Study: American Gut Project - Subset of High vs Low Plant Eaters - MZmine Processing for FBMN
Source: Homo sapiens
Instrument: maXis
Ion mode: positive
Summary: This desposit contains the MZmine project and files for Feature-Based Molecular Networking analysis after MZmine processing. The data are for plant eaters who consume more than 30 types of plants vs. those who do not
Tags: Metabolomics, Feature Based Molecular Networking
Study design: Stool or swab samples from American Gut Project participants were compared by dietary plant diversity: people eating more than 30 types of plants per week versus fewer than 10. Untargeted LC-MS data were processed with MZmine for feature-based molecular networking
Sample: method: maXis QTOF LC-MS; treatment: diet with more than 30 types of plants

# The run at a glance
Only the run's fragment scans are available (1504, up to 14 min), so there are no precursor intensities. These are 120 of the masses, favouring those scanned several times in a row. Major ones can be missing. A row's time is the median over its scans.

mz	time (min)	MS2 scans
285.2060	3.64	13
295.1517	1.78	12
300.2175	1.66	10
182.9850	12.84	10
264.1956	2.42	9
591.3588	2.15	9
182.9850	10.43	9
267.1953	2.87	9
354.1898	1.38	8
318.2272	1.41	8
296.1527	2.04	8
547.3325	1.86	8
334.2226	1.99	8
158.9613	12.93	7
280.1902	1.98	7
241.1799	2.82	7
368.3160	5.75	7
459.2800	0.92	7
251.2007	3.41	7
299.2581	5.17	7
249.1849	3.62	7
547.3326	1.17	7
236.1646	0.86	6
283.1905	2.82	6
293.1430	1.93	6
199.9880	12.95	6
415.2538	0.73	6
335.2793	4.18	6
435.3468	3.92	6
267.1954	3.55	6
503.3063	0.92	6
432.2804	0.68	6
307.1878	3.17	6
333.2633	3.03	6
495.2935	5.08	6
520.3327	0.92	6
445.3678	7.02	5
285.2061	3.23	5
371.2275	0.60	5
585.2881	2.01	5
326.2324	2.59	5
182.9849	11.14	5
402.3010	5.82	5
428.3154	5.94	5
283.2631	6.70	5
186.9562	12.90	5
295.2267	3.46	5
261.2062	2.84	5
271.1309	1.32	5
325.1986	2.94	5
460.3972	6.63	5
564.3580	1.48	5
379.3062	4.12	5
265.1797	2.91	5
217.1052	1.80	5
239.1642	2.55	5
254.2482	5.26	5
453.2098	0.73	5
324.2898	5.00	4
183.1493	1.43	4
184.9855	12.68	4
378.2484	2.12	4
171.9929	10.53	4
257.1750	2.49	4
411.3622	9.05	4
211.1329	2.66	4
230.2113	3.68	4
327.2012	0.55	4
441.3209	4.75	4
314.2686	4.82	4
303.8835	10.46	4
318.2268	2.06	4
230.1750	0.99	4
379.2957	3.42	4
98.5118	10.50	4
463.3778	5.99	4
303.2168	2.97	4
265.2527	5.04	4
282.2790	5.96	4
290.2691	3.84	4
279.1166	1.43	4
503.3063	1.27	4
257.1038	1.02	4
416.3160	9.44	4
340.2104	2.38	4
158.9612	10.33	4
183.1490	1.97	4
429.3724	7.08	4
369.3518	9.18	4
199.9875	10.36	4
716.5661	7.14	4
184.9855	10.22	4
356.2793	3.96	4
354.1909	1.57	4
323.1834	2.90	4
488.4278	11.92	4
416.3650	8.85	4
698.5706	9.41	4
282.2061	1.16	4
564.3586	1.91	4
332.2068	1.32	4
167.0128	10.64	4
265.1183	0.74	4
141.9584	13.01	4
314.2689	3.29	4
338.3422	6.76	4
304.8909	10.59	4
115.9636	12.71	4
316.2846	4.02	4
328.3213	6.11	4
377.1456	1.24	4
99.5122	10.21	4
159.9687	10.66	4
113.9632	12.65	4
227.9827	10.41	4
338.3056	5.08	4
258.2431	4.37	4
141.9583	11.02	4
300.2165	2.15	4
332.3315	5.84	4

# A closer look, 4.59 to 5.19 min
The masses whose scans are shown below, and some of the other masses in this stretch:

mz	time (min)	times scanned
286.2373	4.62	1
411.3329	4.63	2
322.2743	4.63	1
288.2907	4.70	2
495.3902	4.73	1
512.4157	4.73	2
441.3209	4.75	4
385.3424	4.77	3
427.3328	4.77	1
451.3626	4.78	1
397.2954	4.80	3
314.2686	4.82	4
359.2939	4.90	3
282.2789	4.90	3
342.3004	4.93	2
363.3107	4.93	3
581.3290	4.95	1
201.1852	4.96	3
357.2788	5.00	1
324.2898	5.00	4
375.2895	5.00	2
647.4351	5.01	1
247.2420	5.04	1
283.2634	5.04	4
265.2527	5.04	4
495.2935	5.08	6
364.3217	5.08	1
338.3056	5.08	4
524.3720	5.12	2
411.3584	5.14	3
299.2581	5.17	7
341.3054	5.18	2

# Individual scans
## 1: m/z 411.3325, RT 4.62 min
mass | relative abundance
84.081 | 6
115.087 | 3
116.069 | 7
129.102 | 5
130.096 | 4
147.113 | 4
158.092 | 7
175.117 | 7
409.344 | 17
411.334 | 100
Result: Ion C22H43N4O3+, likely [M+H]+ of C22H42N4O3; structure open. (p = 0.75). Class: Carboxylic acids and derivatives.
Peak formulas, by exact mass: 411.334: C22H43N4O3+ (precursor); 158.092: C6H12N3O2+; 147.113: C6H15N2O2+; 130.096: C5H12N3O+; 129.102: C6H13N2O+; 115.087: C5H11N2O+; 84.081: C5H10N+

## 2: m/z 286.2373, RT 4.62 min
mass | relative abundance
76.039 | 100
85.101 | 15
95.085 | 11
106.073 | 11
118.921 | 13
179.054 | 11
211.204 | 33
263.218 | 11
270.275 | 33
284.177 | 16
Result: [M+H]+ of C16H31NO3; a weak lead is Gly-C14:0, CCCCCCCCCCCCCC(=O)NCC(=O)O or something close to it. (p = 0.54). Class: Carboxylic acids and derivatives.
Peak formulas, by exact mass: 211.204: C14H27O+; 95.085: C7H11+; 85.101: C6H13+; 76.039: C2H6NO2+

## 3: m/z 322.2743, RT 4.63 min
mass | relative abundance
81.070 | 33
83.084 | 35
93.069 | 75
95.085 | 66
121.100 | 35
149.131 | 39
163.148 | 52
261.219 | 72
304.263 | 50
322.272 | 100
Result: Composition C20H36NO2+; not identified further. (p = 1.00).
Structure candidates for C20H32O2 [M+NH4]+, most likely first: Copalic acid, C=C1CCC2C(C)(C)CCCC2(C)C1CCC(C)=CC(=O)O, p=26%; C=C1CCC2C(C)(C)CCCC2(C)C1CCC(C)=COC=O, p=6%; other, p=68%
Peak formulas, by exact mass: 322.272: C20H36NO2+ (precursor); 304.263: C20H34NO+; 163.148: C12H19+; 121.100: C9H13+; 95.085: C7H11+; 93.069: C7H9+; 83.084: C6H11+; 81.070: C6H9+

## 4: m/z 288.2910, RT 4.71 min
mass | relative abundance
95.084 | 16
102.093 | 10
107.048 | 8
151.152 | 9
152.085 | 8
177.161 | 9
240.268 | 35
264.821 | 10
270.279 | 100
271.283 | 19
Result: Losses from the precursor: H2O to 270.279. Candidate ion formulas, none certain: C17H38NO2+ 0.32. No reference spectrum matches.

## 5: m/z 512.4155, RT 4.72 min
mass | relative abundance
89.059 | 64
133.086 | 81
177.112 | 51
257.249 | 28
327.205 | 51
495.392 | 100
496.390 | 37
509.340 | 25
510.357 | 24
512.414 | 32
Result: Composition C26H58NO8+; not identified further. A better scan would help confirm this.

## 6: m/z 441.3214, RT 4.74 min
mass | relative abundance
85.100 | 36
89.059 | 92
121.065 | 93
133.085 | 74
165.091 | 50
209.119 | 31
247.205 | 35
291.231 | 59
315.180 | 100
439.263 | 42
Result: Ion C25H45O6+, likely [M+H]+ of C25H44O6; structure open. (p = 0.93). Class: Benzene and substituted derivatives.
Structure candidates for C25H44O6 [M+H]+, most likely first: CCCCCCC(C)(C)c1ccc(OCCOCCOCCOCCOCCO)cc1, p=23%; CCCCCCCCCc1ccc(OCCOCCOCCOCCOCCO)cc1, p=22%; other, p=55%
Peak formulas, by exact mass: 315.180: C16H27O6+; 291.231: C19H31O2+; 247.205: C17H27O+; 165.091: C10H13O2+; 121.065: C8H9O+; 85.100: C6H13+

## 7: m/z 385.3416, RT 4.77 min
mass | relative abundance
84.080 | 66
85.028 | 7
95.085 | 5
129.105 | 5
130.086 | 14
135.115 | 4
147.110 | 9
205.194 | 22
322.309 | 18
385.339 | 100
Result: Low-mass fragments fit 130.086 C6H12NO2+, 95.085 C7H11+, 85.028 C4H5O2+. No confident formula. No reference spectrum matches.

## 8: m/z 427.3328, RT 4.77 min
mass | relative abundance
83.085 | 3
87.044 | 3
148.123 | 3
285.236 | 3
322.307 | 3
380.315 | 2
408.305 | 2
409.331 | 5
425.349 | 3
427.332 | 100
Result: Low-mass fragments fit 87.044 C4H7O2+, 83.085 C6H11+. No confident formula. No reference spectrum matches.

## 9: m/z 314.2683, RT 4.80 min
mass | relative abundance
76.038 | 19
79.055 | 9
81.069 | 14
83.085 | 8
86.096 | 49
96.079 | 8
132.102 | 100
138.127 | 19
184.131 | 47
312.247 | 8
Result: Ion C18H36NO3+, likely [M+H]+ of C18H35NO3; structure open. (p = 0.96). Class: Carboxylic acids and derivatives.
Structure candidates for C18H35NO3 [M+H]+, most likely first: 2-(dodecanoylamino)-4-methylpentanoic acid, CCCCCCCCCCCC(=O)NC(CC(C)C)C(=O)O, p=20%; 2-(dodecanoylamino)-3-methylpentanoic acid, CCCCCCCCCCCC(=O)NC(C(=O)O)C(C)CC, p=5%; other, p=75%
Peak formulas, by exact mass: 138.127: C9H16N+; 132.102: C6H14NO2+; 86.096: C5H12N+; 83.085: C6H11+; 81.069: C6H9+; 76.038: C2H6NO2+

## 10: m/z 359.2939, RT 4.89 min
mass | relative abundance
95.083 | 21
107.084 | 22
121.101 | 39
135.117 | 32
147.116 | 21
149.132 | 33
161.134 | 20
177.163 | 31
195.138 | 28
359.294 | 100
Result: Composition C24H39O2+; not identified further. (p = 1.00). Class: Steroids and steroid derivatives.
Peak formulas, by exact mass: 359.294: C24H39O2+ (precursor); 195.138: C12H19O2+; 177.163: C13H21+; 149.132: C11H17+; 147.116: C11H15+; 135.117: C10H15+; 121.101: C9H13+

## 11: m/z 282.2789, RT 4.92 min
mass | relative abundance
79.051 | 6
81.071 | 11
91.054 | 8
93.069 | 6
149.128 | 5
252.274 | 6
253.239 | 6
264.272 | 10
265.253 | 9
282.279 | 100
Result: Composition C18H36NO+; not identified further.

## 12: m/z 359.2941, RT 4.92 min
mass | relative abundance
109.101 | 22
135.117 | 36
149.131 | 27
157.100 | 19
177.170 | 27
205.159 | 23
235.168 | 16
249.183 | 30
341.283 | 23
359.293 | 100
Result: Composition C24H39O2+; not identified further.

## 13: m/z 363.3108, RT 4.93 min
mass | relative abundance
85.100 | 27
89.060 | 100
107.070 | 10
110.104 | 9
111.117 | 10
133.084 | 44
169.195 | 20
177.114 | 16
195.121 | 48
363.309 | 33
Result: Tentative composition C20H43O5+. A better scan would help confirm this.

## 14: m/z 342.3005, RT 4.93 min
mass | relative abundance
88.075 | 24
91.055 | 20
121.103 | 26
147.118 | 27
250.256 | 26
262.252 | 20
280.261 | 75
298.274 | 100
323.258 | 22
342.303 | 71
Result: Low-mass fragments fit 88.075 C4H10NO+. No confident formula. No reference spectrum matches.

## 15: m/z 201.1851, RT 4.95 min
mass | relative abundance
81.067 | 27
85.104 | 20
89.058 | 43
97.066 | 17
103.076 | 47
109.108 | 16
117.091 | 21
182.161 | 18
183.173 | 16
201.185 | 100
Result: Ion C12H25O2+, likely [M+H]+ of C12H24O2; structure open.

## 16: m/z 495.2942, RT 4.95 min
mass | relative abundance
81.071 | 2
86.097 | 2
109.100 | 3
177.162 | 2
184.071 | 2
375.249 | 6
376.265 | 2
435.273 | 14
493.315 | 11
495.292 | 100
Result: Losses from the precursor: C2H4O2 to 435.273. No confident formula. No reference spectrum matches.

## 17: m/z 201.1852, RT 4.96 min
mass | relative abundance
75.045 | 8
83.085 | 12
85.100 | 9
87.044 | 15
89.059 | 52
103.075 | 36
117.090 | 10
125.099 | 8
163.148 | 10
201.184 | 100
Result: Ion C12H25O2+, likely [M+H]+ of C12H24O2; structure open. (p = 0.90).
Peak formulas, by exact mass: 201.184: C12H25O2+ (precursor); 117.090: C6H13O2+; 103.075: C5H11O2+; 87.044: C4H7O2+; 85.100: C6H13+; 83.085: C6H11+; 75.045: C3H7O2+

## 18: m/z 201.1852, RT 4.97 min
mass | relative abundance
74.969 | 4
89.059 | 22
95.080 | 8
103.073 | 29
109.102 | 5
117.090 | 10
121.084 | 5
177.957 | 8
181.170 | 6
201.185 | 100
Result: Composition C12H25O2+; not identified further. A better scan would help confirm this.

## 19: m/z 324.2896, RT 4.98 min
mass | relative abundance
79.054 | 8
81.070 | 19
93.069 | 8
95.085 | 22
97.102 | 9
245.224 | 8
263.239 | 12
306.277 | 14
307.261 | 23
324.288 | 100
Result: Composition C20H38NO2+; not identified further. (p = 1.00).
Peak formulas, by exact mass: 324.288: C20H38NO2+ (precursor); 307.261: C20H35O2+; 306.277: C20H36NO+; 95.085: C7H11+; 93.069: C7H9+; 81.070: C6H9+; 79.054: C6H7+

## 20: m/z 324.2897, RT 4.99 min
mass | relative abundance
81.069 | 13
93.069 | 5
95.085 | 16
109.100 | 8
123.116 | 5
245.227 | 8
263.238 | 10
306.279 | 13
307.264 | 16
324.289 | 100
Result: Ion C20H38NO2+, likely [M+H]+ of C20H37NO2; structure open. (p = 0.95).
Peak formulas, by exact mass: 324.289: C20H38NO2+ (precursor); 307.264: C20H35O2+; 306.279: C20H36NO+; 123.116: C9H15+; 109.100: C8H13+; 95.085: C7H11+; 81.069: C6H9+

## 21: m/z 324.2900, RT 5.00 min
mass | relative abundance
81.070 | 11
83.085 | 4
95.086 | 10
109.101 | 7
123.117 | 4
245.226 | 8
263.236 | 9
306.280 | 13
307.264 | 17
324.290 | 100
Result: Composition C20H38NO2+; not identified further. (p = 1.00).
Peak formulas, by exact mass: 324.290: C20H38NO2+ (precursor); 307.264: C20H35O2+; 306.280: C20H36NO+; 263.236: C18H31O+; 245.226: C18H29+; 123.117: C9H15+; 109.101: C8H13+; 95.086: C7H11+; 83.085: C6H11+; 81.070: C6H9+

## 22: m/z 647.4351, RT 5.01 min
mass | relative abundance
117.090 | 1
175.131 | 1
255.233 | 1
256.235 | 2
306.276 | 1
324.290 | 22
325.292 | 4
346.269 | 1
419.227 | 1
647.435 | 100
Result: Tentative composition C32H64NaO11+. This ion alone may not settle the call.

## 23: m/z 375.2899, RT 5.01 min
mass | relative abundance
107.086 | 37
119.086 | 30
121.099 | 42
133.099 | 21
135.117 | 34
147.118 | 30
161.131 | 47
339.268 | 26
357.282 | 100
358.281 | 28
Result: Composition C24H39O3+; not identified further.

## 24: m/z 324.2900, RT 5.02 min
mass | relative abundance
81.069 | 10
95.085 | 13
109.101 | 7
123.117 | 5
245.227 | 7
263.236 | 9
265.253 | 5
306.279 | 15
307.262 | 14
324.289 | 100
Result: Composition C20H38NO2+; not identified further. (p = 1.00).
Peak formulas, by exact mass: 324.289: C20H38NO2+ (precursor); 307.262: C20H35O2+; 306.279: C20H36NO+; 263.236: C18H31O+; 123.117: C9H15+; 109.101: C8H13+; 95.085: C7H11+; 81.069: C6H9+

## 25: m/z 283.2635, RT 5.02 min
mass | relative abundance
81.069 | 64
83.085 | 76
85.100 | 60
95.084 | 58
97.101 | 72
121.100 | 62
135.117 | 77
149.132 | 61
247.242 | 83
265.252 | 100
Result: Composition C18H35O2+; not identified further. (p = 1.00).
Peak formulas, by exact mass: 265.252: C18H33O+; 247.242: C18H31+; 149.132: C11H17+; 135.117: C10H15+; 121.100: C9H13+; 97.101: C7H13+; 95.084: C7H11+; 85.100: C6H13+; 83.085: C6H11+; 81.069: C6H9+

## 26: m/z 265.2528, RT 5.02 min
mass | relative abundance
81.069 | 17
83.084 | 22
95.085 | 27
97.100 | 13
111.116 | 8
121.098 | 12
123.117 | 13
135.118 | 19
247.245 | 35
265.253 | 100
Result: Composition C18H33O+; not identified further. A better scan would help confirm this.

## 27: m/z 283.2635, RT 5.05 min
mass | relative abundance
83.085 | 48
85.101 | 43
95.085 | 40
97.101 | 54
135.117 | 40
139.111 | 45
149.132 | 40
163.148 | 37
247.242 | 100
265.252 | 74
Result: Composition C18H35O2+; not identified further. (p = 1.00).
Peak formulas, by exact mass: 265.252: C18H33O+; 247.242: C18H31+; 149.132: C11H17+; 139.111: C9H15O+; 135.117: C10H15+; 97.101: C7H13+; 95.085: C7H11+; 85.101: C6H13+; 83.085: C6H11+

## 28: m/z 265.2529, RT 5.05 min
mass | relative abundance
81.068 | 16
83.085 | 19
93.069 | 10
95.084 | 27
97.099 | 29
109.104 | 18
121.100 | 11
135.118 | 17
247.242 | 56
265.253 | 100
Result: Composition C18H33O+; not identified further. A better scan would help confirm this.

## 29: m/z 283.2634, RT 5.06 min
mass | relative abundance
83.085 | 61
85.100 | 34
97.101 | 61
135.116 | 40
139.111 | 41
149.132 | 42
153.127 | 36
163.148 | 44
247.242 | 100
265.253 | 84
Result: Composition C18H35O2+; not identified further. (p = 1.00).
Peak formulas, by exact mass: 265.253: C18H33O+; 247.242: C18H31+; 153.127: C10H17O+; 149.132: C11H17+; 139.111: C9H15O+; 135.116: C10H15+; 97.101: C7H13+; 85.100: C6H13+; 83.085: C6H11+

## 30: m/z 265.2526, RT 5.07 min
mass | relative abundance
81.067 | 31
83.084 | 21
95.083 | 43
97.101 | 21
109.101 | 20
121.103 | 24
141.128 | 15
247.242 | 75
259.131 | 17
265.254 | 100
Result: Losses from the precursor: H2O to 247.242. Low-mass fragments fit 141.128 C9H17O+, 109.101 C8H13+, 97.101 C7H13+. No confident formula. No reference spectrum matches.

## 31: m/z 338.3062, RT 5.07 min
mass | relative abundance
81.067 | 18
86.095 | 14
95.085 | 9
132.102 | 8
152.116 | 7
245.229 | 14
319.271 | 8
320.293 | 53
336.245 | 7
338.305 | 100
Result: Tentative composition C21H40NO2+.

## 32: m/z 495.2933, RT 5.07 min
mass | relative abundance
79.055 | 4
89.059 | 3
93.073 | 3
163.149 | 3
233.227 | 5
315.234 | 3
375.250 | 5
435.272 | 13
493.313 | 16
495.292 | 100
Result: Tentative composition C25H44NaO8+. A better scan would help confirm this.

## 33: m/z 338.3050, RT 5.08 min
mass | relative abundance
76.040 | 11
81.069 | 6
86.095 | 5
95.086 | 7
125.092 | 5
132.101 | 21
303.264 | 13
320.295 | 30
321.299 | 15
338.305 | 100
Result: Composition C21H40NO2+; not identified further. (p = 0.98).
Peak formulas, by exact mass: 338.305: C21H40NO2+ (precursor); 320.295: C21H38NO+; 132.101: C6H14NO2+; 95.086: C7H11+; 86.095: C5H12N+; 81.069: C6H9+

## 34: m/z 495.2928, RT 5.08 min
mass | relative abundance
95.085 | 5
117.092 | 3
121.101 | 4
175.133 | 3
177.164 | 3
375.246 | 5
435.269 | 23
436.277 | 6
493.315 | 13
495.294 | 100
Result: Tentative composition C25H44NaO8+. (p = 0.83).
Peak formulas, by exact mass: 495.294: C25H44NaO8+ (precursor); 435.269: C23H40NaO6+; 177.164: C13H21+; 175.133: C9H19O3+; 121.101: C9H13+; 95.085: C7H11+

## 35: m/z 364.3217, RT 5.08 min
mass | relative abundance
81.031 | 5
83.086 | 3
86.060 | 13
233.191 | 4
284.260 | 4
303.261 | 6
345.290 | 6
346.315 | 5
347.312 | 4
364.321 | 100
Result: Tentative composition C23H42NO2+.

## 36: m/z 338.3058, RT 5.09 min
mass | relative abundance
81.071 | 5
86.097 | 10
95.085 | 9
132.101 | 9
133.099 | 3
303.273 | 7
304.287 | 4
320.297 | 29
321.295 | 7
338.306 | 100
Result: Tentative composition C21H40NO2+.

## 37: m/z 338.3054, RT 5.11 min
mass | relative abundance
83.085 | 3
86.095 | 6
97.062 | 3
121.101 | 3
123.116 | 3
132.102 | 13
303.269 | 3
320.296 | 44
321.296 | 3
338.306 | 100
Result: Tentative composition C21H40NO2+.

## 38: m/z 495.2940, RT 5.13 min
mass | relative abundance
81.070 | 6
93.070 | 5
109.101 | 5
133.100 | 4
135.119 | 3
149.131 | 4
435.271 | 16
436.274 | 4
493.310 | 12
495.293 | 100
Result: Tentative composition C25H44NaO8+. A better scan would help confirm this. (p = 0.81).
Peak formulas, by exact mass: 495.293: C25H44NaO8+ (precursor); 435.271: C23H40NaO6+; 133.100: C10H13+; 109.101: C8H13+; 93.070: C7H9+; 81.070: C6H9+

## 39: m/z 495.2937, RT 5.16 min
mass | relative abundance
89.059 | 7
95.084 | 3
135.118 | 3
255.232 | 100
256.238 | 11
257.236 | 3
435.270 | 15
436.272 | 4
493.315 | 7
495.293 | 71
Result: Tentative composition C25H44NaO8+. A better scan would help confirm this. (p = 0.72).
Peak formulas, by exact mass: 495.293: C25H44NaO8+ (precursor); 435.270: C23H40NaO6+; 255.232: C16H31O2+; 89.059: C4H9O2+

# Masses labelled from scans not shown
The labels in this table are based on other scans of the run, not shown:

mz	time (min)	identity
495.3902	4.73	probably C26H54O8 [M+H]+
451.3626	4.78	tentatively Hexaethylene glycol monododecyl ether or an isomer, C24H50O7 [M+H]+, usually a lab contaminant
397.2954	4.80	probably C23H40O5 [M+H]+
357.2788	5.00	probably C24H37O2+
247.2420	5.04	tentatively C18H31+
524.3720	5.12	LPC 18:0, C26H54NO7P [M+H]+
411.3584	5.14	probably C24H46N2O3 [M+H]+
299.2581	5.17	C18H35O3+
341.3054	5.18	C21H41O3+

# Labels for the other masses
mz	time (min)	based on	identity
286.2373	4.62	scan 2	tentatively Gly-C14:0 or an isomer, C16H31NO3 [M+H]+
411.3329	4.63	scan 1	probably C22H42N4O3 [M+H]+
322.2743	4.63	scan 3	C20H36NO2+
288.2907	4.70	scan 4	unknown
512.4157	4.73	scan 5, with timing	probably [M+NH4]+ of the molecule that gives 495.3902 (C26H54O8)
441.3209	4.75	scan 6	probably C25H44O6 [M+H]+
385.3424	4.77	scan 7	unknown
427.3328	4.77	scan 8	unknown
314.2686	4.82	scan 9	probably C18H35NO3 [M+H]+
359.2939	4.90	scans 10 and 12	C24H39O2+
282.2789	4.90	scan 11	probably C18H36NO+
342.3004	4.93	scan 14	unknown
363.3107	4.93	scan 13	tentatively C20H43O5+
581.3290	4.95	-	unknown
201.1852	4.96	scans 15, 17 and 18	probably C12H24O2 [M+H]+
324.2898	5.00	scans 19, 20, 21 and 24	probably C20H37NO2 [M+H]+
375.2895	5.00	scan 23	probably C24H39O3+
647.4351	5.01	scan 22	tentatively C32H64NaO11+
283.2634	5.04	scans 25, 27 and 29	C18H35O2+
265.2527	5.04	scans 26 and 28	probably C18H33O+
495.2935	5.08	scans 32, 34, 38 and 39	tentatively C25H44NaO8+
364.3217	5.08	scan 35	tentatively C23H42NO2+
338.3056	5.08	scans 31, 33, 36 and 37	tentatively C21H40NO2+

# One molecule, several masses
- At 4.73 min, 2 masses probably come from one molecule, C26H54O8: 495.3902 [M+H]+ and 512.4157 [M+NH4]+.